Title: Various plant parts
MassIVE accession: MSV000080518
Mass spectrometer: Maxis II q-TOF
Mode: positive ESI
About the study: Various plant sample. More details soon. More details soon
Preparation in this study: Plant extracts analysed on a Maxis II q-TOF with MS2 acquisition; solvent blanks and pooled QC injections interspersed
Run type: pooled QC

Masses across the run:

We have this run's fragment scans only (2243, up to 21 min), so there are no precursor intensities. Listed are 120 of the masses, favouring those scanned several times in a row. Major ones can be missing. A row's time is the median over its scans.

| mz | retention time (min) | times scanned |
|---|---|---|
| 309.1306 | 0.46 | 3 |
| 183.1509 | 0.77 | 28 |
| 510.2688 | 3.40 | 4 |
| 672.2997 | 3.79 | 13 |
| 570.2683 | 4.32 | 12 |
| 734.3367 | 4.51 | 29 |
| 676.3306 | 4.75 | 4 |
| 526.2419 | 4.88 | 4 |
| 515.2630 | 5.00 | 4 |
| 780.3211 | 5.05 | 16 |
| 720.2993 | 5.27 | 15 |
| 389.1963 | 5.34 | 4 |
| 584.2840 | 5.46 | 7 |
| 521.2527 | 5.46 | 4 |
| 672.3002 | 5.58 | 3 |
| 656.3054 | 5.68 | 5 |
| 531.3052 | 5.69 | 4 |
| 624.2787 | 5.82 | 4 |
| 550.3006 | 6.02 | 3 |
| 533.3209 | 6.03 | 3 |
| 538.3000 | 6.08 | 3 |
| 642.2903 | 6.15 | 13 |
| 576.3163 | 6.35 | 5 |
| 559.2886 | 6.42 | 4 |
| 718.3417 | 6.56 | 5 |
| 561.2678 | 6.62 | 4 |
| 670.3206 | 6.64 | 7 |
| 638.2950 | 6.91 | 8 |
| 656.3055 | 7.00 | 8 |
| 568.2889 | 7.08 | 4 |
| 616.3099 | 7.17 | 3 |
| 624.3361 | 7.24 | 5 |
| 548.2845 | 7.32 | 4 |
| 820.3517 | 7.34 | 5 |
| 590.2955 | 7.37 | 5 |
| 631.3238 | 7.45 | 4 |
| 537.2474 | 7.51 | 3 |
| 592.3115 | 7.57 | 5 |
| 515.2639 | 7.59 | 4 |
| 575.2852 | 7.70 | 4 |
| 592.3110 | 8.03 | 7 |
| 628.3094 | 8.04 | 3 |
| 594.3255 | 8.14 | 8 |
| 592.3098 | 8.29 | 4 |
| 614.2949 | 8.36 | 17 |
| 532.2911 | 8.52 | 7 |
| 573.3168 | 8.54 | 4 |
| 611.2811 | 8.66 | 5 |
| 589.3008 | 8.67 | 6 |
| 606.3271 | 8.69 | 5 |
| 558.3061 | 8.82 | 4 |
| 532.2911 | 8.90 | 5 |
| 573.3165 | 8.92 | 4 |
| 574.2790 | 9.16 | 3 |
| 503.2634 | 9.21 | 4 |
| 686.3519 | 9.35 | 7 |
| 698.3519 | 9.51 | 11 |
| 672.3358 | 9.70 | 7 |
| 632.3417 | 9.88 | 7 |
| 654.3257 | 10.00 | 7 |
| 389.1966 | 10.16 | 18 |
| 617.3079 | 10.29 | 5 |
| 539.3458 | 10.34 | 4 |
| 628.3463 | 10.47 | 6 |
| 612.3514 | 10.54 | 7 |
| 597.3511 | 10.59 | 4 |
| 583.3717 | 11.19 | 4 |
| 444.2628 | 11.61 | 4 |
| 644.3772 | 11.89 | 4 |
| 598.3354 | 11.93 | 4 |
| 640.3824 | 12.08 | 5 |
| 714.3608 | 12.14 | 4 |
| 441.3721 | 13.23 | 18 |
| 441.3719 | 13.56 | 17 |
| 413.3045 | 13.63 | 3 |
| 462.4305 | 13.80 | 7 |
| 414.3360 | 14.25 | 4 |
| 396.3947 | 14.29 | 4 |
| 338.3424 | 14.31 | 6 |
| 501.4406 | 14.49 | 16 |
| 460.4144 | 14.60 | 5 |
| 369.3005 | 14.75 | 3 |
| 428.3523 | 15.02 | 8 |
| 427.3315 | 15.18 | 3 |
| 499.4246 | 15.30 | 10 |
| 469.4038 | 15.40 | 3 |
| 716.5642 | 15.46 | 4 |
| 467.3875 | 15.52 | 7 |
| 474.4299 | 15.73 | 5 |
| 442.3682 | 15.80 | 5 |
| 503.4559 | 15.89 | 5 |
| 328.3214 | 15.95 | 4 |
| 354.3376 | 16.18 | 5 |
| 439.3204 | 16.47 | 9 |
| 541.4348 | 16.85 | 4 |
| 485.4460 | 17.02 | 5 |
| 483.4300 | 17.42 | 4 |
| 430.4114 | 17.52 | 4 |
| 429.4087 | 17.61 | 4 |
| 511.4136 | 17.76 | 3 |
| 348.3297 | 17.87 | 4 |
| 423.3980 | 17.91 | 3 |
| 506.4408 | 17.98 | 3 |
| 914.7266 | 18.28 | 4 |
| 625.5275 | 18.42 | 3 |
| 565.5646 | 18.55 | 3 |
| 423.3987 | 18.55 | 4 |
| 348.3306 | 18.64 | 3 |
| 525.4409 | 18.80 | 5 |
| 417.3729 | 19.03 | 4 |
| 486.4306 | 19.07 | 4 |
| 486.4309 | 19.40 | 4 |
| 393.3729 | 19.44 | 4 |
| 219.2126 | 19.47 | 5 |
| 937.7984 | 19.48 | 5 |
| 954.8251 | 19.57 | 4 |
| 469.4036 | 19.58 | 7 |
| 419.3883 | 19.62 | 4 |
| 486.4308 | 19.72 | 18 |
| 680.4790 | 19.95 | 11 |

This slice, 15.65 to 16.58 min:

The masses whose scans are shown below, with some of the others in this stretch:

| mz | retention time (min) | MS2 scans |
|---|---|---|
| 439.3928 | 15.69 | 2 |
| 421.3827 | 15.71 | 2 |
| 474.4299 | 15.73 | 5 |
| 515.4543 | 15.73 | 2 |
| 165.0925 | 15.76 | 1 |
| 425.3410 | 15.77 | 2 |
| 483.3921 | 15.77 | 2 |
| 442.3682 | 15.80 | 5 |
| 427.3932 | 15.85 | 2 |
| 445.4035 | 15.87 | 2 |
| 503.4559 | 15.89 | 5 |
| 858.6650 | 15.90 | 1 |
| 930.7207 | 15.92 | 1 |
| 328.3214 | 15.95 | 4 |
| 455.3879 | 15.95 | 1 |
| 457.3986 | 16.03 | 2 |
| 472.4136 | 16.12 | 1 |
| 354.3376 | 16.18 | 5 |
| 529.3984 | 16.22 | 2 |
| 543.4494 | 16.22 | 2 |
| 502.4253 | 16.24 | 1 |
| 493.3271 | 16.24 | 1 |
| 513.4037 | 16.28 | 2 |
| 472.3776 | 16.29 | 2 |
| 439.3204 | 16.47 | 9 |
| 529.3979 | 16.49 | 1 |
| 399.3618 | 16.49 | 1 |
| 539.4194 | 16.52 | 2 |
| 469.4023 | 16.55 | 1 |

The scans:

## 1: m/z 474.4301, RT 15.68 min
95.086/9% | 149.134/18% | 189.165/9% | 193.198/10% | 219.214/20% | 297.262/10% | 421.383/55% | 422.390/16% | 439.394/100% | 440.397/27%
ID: C31H56NO2+; most likely C31H52O2 as [M+NH4]+. No structure assigned.
Peak formulas, by exact mass: 439.394 C31H51O+ (loss of H2O + NH3) | 421.383 C31H49+ (loss of 2 H2O + NH3) | 189.165 C14H21+ | 95.086 C7H11+

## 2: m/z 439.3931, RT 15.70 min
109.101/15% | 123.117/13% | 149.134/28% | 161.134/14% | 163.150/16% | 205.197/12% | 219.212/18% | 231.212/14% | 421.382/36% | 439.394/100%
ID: Elutes with scan 1, and together they fit one molecule, C31H52O2, as [M+NH4]+ there and [M+H-H2O]+ here. The ion is then C31H51O+.
Peak formulas, by exact mass: 439.394 C31H51O+ (precursor) | 421.382 C31H49+ (loss of H2O) | 231.212 C17H27+ | 219.212 C16H27+ | 205.197 C15H25+ | 161.134 C12H17+ | 149.134 C11H17+ | 123.117 C9H15+ | 109.101 C8H13+

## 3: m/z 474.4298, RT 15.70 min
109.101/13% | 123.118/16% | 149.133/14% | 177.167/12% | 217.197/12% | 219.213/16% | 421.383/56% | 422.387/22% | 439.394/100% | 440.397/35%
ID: C31H56NO2+; most likely C31H52O2 as [M+NH4]+. No structure assigned.
Peak formulas, by exact mass: 439.394 C31H51O+ (loss of H2O + NH3) | 421.383 C31H49+ (loss of 2 H2O + NH3) | 219.213 C16H27+ | 217.197 C16H25+ | 149.133 C11H17+ | 123.118 C9H15+ | 109.101 C8H13+

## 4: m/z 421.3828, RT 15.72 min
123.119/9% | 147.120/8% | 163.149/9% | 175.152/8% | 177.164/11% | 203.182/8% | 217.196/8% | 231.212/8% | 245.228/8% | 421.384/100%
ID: Comes out with scan 1, and the two masses fit one molecule, C31H52O2, as [M+NH4]+ there and [M+H-2H2O]+ here. That would make the ion C31H49+.
Peak formulas, by exact mass: 421.384 C31H49+ (precursor) | 245.228 C18H29+ | 231.212 C17H27+ | 217.196 C16H25+ | 177.164 C13H21+ | 163.149 C12H19+

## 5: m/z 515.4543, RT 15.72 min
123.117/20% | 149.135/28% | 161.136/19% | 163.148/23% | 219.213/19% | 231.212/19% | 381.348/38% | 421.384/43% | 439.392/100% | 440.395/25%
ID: Tentative composition C33H59N2O2+. This ion alone may not settle the call.
Peak formulas, by exact mass: 439.392 C31H51O+ (loss of C2H8N2O) | 421.384 C31H49+ | 231.212 C17H27+ | 219.213 C16H27+ | 163.148 C12H19+ | 123.117 C9H15+

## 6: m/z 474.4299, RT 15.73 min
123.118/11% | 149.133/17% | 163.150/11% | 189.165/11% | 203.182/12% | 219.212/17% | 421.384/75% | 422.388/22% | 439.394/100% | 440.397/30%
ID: C31H56NO2+; most likely C31H52O2 as [M+NH4]+. No structure assigned.
Peak formulas, by exact mass: 439.394 C31H51O+ (loss of H2O + NH3) | 421.384 C31H49+ (loss of 2 H2O + NH3) | 219.212 C16H27+ | 189.165 C14H21+ | 149.133 C11H17+ | 123.118 C9H15+

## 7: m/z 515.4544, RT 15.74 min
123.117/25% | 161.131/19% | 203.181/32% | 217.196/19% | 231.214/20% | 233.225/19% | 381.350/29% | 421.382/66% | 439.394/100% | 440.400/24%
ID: Tentative composition C33H59N2O2+. This ion alone may not settle the call.
Peak formulas, by exact mass: 439.394 C31H51O+ (loss of C2H8N2O) | 233.225 C17H29+ | 217.196 C16H25+ | 203.181 C15H23+ | 161.131 C12H17+ | 123.117 C9H15+

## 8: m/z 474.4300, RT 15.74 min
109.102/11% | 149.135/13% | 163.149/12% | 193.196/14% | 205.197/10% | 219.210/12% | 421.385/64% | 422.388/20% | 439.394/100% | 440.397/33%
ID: C31H56NO2+; most likely C31H52O2 as [M+NH4]+. No structure assigned.
Peak formulas, by exact mass: 439.394 C31H51O+ (loss of H2O + NH3) | 421.385 C31H49+ (loss of 2 H2O + NH3) | 219.210 C16H27+ | 205.197 C15H25+ | 193.196 C14H25+ | 163.149 C12H19+ | 109.102 C8H13+

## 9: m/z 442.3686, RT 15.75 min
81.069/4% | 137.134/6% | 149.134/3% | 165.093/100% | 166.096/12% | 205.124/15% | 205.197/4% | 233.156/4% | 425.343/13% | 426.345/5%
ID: Ion formula C29H48NO2+; adduct and structure open. This ion alone may not settle the call. Some main peaks are unassigned, so the spectrum may be mixed.

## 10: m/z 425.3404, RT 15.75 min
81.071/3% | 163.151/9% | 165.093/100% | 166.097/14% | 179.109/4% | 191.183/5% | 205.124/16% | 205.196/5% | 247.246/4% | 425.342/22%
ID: Tentative composition C29H45O2+. This ion alone may not settle the call. Some main peaks are unassigned, so the spectrum may be mixed.

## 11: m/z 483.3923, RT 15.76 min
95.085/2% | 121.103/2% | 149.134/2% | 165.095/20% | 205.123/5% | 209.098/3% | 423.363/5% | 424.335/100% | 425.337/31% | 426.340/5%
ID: Ranked ion formulas (unconfirmed): C31H51N2O2+, score 0.34.

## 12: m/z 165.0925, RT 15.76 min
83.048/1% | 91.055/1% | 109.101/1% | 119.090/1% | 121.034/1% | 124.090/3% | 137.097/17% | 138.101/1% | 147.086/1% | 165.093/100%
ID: Ranked ion formulas (unconfirmed): C10H13O2+, score 0.38. Precursor loses CO to 137.097.

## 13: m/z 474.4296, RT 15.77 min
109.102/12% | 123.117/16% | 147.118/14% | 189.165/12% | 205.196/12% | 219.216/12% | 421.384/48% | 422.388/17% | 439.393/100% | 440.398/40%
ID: C31H56NO2+; most likely C31H52O2 as [M+NH4]+. No structure assigned.
Peak formulas, by exact mass: 439.393 C31H51O+ (loss of H2O + NH3) | 421.384 C31H49+ (loss of 2 H2O + NH3) | 205.196 C15H25+ | 189.165 C14H21+ | 147.118 C11H15+ | 123.117 C9H15+ | 109.102 C8H13+

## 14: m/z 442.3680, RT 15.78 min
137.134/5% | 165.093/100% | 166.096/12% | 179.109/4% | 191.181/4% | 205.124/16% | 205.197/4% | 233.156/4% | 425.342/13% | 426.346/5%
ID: Ion formula C29H48NO2+; adduct and structure open. This ion alone may not settle the call. Some main peaks are unassigned, so the spectrum may be mixed.

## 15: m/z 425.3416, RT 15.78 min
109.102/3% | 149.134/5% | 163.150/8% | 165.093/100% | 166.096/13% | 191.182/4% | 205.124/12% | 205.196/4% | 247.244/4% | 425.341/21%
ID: Tentative composition C29H45O2+. This ion alone may not settle the call. Some main peaks are unassigned, so the spectrum may be mixed.

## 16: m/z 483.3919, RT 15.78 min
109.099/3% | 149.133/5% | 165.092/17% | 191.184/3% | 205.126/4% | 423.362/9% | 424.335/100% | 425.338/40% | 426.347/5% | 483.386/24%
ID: Ranked ion formulas (unconfirmed): C31H51N2O2+, score 0.13.

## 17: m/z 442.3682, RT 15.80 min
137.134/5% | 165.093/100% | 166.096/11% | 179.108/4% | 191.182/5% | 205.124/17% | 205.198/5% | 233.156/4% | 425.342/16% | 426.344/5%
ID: Tentative composition C29H48NO2+. This ion alone may not settle the call. Some main peaks are unassigned, so the spectrum may be mixed.

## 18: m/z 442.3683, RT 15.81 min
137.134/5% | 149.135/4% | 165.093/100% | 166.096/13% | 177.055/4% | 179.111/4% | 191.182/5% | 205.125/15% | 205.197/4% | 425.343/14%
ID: Tentative composition C29H48NO2+. This ion alone may not settle the call. Some main peaks are unassigned, so the spectrum may be mixed.

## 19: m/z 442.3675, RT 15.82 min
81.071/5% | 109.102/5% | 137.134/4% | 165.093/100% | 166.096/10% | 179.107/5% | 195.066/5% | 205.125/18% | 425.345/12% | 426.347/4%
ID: Tentative composition C29H48NO2+. This ion alone may not settle the call. Some main peaks are unassigned, so the spectrum may be mixed.

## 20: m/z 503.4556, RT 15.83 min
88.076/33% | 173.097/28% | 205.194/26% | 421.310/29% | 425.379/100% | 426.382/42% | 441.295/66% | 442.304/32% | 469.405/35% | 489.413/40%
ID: Tentative composition C32H59N2O2+. This ion alone may not settle the call.
Peak formulas, by exact mass: 425.379 C30H49O+ | 205.194 C15H25+ | 173.097 C12H13O+ | 88.076 C4H10NO+

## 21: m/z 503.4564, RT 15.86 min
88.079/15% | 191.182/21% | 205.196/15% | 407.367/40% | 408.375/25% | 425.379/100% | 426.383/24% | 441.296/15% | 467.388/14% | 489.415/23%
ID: Tentative composition C32H59N2O2+. This ion alone may not settle the call.
Peak formulas, by exact mass: 425.379 C30H49O+ | 205.196 C15H25+

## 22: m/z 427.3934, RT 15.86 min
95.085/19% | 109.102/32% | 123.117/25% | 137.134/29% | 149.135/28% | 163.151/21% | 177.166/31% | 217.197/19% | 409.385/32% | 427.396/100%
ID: C30H51O+; most likely C30H50O as [M+H]+. No structure assigned.

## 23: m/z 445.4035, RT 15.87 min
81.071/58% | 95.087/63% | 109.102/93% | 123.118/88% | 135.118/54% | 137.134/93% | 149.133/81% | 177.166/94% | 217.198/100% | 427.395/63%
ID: Ion formula C30H53O2+; adduct and structure open. Class: Prenol lipids.
Peak formulas, by exact mass: 427.395 C30H51O+ (loss of H2O) | 149.133 C11H17+ | 137.134 C10H17+ | 135.118 C10H15+ | 123.118 C9H15+ | 109.102 C8H13+ | 95.087 C7H11+ | 81.071 C6H9+

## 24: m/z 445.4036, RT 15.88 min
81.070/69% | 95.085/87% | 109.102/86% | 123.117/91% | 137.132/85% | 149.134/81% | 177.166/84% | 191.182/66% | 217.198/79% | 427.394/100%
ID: Ion formula C30H53O2+; adduct and structure open. Class: Prenol lipids.
Peak formulas, by exact mass: 427.394 C30H51O+ (loss of H2O) | 137.132 C10H17+ | 123.117 C9H15+ | 109.102 C8H13+ | 95.085 C7H11+ | 81.070 C6H9+

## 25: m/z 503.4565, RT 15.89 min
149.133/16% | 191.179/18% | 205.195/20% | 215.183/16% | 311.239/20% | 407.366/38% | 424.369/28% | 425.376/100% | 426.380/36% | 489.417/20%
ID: Tentative composition C32H59N2O2+. This ion alone may not settle the call.
Peak formulas, by exact mass: 425.376 C30H49O+ | 205.195 C15H25+ | 191.179 C14H23+ | 149.133 C11H17+

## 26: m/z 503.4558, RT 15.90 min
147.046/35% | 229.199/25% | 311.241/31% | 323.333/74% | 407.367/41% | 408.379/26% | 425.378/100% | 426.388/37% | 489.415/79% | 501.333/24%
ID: Not annotated.

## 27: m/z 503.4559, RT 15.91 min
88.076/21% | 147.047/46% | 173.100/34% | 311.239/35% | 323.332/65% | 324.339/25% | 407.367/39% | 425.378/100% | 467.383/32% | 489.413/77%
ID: Tentative composition C32H59N2O2+. This ion alone may not settle the call.
Peak formulas, by exact mass: 425.378 C30H49O+ | 323.332 C22H43O+ | 88.076 C4H10NO+

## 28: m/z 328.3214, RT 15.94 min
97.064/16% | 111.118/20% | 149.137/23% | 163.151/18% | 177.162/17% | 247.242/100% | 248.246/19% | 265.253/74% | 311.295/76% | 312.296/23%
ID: Tentatively the lipid FA 18:1 ethyl ester (C20H38O2, [M+NH4]+).
Peak formulas, by exact mass: 311.295 C20H39O2+ (loss of NH3) | 265.253 C18H33O+ | 247.242 C18H31+ | 177.162 C13H21+ | 111.118 C8H15+ | 97.064 C6H9O+

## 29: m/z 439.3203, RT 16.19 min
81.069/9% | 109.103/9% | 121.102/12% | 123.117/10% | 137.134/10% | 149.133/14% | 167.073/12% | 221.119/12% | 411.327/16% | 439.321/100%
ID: Ion formula C29H43O3+; adduct and structure open.
Structure candidates for C29H42O3 [M+H]+, most likely first: CC(C)=CCCC(C)=CCCC(C)=CCCC1(C)CCc2c(C=O)c(O)c(C)c(C)c2O1, p=0.17 | CC(C)=CCCC(C)=CCCC(C)=CCCC1(C)CCc2c(C)c(OC=O)cc(C)c2O1, p=0.03 | CC(C)=CCCC(C)=CCCC(C)=CCCC1(C)CCc2c(C)c(O)c(C=O)c(C)c2O1, p=0.03 | other, p=0.77
Peak formulas, by exact mass: 439.321 C29H43O3+ (precursor) | 411.327 C28H43O2+ (loss of CO) | 221.119 C13H17O3+ | 149.133 C11H17+ | 137.134 C10H17+ | 123.117 C9H15+ | 121.102 C9H13+ | 109.103 C8H13+ | 81.069 C6H9+

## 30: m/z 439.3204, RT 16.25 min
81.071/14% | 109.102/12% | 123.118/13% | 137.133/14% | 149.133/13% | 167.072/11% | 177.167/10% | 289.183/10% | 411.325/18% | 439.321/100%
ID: Ion formula C29H43O3+; adduct and structure open.
Structure candidates for C29H42O3 [M+H]+, most likely first: CC(C)=CCCC(C)=CCCC(C)=CCCC1(C)CCc2c(C=O)c(O)c(C)c(C)c2O1, p=0.17 | CC(C)=CCCC(C)=CCCC(C)=CCCC1(C)CCc2c(C)c(OC=O)cc(C)c2O1, p=0.03 | CC(C)=CCCC(C)=CCCC(C)=CCCC1(C)CCc2c(C)c(O)c(C=O)c(C)c2O1, p=0.03 | other, p=0.77
Peak formulas, by exact mass: 439.321 C29H43O3+ (precursor) | 411.325 C28H43O2+ (loss of CO) | 167.072 C9H11O3+ | 149.133 C11H17+ | 137.133 C10H17+ | 123.118 C9H15+ | 109.102 C8H13+ | 81.071 C6H9+

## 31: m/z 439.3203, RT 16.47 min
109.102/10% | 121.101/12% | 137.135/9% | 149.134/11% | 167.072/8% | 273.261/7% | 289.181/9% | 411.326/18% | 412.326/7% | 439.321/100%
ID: Ion formula C29H43O3+; adduct and structure open.
Structure candidates for C29H42O3 [M+H]+, most likely first: CC(C)=CCCC(C)=CCCC(C)=CCCC1(C)CCc2c(C=O)c(O)c(C)c(C)c2O1, p=0.17 | CC(C)=CCCC(C)=CCCC(C)=CCCC1(C)CCc2c(C)c(OC=O)cc(C)c2O1, p=0.03 | CC(C)=CCCC(C)=CCCC(C)=CCCC1(C)CCc2c(C)c(O)c(C=O)c(C)c2O1, p=0.03 | other, p=0.77
Peak formulas, by exact mass: 439.321 C29H43O3+ (precursor) | 411.326 C28H43O2+ (loss of CO) | 289.181 C18H25O3+ | 121.101 C9H13+ | 109.102 C8H13+

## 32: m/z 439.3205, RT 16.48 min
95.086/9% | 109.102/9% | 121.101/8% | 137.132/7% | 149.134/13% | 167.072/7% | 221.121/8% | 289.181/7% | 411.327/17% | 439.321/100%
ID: Ion formula C29H43O3+; adduct and structure open.
Structure candidates for C29H42O3 [M+H]+, most likely first: CC(C)=CCCC(C)=CCCC(C)=CCCC1(C)CCc2c(C=O)c(O)c(C)c(C)c2O1, p=0.17 | CC(C)=CCCC(C)=CCCC(C)=CCCC1(C)CCc2c(C)c(OC=O)cc(C)c2O1, p=0.03 | CC(C)=CCCC(C)=CCCC(C)=CCCC1(C)CCc2c(C)c(O)c(C=O)c(C)c2O1, p=0.03 | other, p=0.77
Peak formulas, by exact mass: 439.321 C29H43O3+ (precursor) | 411.327 C28H43O2+ (loss of CO) | 289.181 C18H25O3+ | 137.132 C10H17+ | 121.101 C9H13+ | 109.102 C8H13+ | 95.086 C7H11+

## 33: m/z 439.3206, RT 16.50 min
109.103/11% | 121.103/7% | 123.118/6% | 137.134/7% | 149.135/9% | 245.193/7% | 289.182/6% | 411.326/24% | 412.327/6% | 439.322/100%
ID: Ion formula C29H43O3+; adduct and structure open.
Structure candidates for C29H42O3 [M+H]+, most likely first: CC(C)=CCCC(C)=CCCC(C)=CCCC1(C)CCc2c(C=O)c(O)c(C)c(C)c2O1, p=0.17 | CC(C)=CCCC(C)=CCCC(C)=CCCC1(C)CCc2c(C)c(OC=O)cc(C)c2O1, p=0.03 | CC(C)=CCCC(C)=CCCC(C)=CCCC1(C)CCc2c(C)c(O)c(C=O)c(C)c2O1, p=0.03 | other, p=0.77
Peak formulas, by exact mass: 439.322 C29H43O3+ (precursor) | 411.326 C28H43O2+ (loss of CO) | 289.182 C18H25O3+ | 137.134 C10H17+ | 123.118 C9H15+ | 121.103 C9H13+ | 109.103 C8H13+

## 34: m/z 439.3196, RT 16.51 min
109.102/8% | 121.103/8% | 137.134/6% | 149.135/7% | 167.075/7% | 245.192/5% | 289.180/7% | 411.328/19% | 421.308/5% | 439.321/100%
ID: Ion formula C29H43O3+; adduct and structure open.
Structure candidates for C29H42O3 [M+H]+, most likely first: CC(C)=CCCC(C)=CCCC(C)=CCCC1(C)CCc2c(C=O)c(O)c(C)c(C)c2O1, p=0.17 | CC(C)=CCCC(C)=CCCC(C)=CCCC1(C)CCc2c(C)c(OC=O)cc(C)c2O1, p=0.03 | CC(C)=CCCC(C)=CCCC(C)=CCCC1(C)CCc2c(C)c(O)c(C=O)c(C)c2O1, p=0.03 | other, p=0.77
Peak formulas, by exact mass: 439.321 C29H43O3+ (precursor) | 421.308 C29H41O2+ (loss of H2O) | 411.328 C28H43O2+ (loss of CO) | 289.180 C18H25O3+ | 245.192 C17H25O+ | 137.134 C10H17+ | 109.102 C8H13+

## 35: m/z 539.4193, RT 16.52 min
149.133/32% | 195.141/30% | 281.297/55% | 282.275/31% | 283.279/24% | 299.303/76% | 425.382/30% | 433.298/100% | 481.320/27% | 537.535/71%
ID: Small ions: 149.133 C11H17+.

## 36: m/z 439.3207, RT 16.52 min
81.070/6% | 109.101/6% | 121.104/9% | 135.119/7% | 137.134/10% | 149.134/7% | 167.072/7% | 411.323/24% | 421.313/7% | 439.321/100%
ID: Ion formula C29H43O3+; adduct and structure open.
Structure candidates for C29H42O3 [M+H]+, most likely first: CC(C)=CCCC(C)=CCCC(C)=CCCC1(C)CCc2c(C=O)c(O)c(C)c(C)c2O1, p=0.17 | CC(C)=CCCC(C)=CCCC(C)=CCCC1(C)CCc2c(C)c(OC=O)cc(C)c2O1, p=0.03 | CC(C)=CCCC(C)=CCCC(C)=CCCC1(C)CCc2c(C)c(O)c(C=O)c(C)c2O1, p=0.03 | other, p=0.77
Peak formulas, by exact mass: 439.321 C29H43O3+ (precursor) | 421.313 C29H41O2+ (loss of H2O) | 411.323 C28H43O2+ (loss of CO) | 137.134 C10H17+ | 109.101 C8H13+ | 81.070 C6H9+

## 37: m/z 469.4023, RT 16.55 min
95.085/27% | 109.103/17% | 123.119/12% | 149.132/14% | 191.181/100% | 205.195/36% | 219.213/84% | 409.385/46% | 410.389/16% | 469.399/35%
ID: C32H53O2+; most likely C32H52O2 as [M+H]+. No structure assigned. Class: Prenol lipids.
Structure candidates for C32H52O2 [M+H]+, most likely first: beta-amyrin acetate, CC(=O)OC1CCC2(C)C(CCC3(C)C2CC=C2C4CC(C)(C)CCC4(C)CCC23C)C1(C)C, p=0.05 | CC(=O)OC1CCC2(C)C(CCC3(C)C2CC=C2C4C(C)C(C)CCC4(C)CCC23C)C1(C)C, p=0.05 | other, p=0.90
Peak formulas, by exact mass: 469.399 C32H53O2+ (precursor) | 409.385 C30H49+ (loss of C2H4O2) | 219.213 C16H27+ | 205.195 C15H25+ | 191.181 C14H23+ | 149.132 C11H17+ | 95.085 C7H11+

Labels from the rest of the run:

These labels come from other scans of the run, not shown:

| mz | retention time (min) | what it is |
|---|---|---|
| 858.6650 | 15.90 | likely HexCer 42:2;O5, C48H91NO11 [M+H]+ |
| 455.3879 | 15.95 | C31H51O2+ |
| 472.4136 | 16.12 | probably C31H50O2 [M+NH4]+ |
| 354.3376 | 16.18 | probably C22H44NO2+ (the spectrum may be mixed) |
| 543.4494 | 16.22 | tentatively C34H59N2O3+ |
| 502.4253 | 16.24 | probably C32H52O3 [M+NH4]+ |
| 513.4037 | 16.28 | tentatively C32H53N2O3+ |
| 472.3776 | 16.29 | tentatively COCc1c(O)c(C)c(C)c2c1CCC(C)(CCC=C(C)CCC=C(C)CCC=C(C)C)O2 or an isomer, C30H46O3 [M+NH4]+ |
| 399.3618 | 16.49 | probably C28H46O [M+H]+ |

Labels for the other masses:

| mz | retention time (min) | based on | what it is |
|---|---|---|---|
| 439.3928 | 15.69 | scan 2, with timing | probably [M+H-H2O]+ of the molecule that gives 474.4299 (C31H52O2) |
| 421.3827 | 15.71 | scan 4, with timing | probably [M+H-2H2O]+ of the molecule that gives 474.4299 (C31H52O2) |
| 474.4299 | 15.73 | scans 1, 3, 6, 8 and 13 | probably C31H52O2 [M+NH4]+ |
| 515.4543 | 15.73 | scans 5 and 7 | tentatively C33H59N2O2+ |
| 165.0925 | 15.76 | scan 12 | no label |
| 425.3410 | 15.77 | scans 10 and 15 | tentatively C29H45O2+ (the spectrum may be mixed) |
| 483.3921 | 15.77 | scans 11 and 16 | no label |
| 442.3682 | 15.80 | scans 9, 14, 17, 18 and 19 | probably C29H48NO2+ (the spectrum may be mixed) |
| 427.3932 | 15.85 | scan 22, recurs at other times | probably C30H50O [M+H]+ (perhaps background, or a peak's tail) |
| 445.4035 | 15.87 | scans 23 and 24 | C30H53O2+ |
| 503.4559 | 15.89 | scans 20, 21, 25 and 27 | tentatively C32H59N2O2+ |
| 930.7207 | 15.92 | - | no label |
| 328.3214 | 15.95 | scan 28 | tentatively FA 18:1 ethyl ester, C20H38O2 [M+NH4]+ |
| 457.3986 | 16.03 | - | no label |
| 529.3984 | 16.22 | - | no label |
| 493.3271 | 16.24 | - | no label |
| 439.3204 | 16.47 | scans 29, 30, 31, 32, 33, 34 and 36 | C29H43O3+ |
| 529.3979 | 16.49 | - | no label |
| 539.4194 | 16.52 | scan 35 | no label |
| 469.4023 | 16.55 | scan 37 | probably C32H52O2 [M+H]+ |

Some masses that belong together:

- At 15.73 min, 3 masses probably come from one molecule, C31H52O2: 474.4299 [M+NH4]+, 439.3928 [M+H-H2O]+ and 421.3827 [M+H-2H2O]+.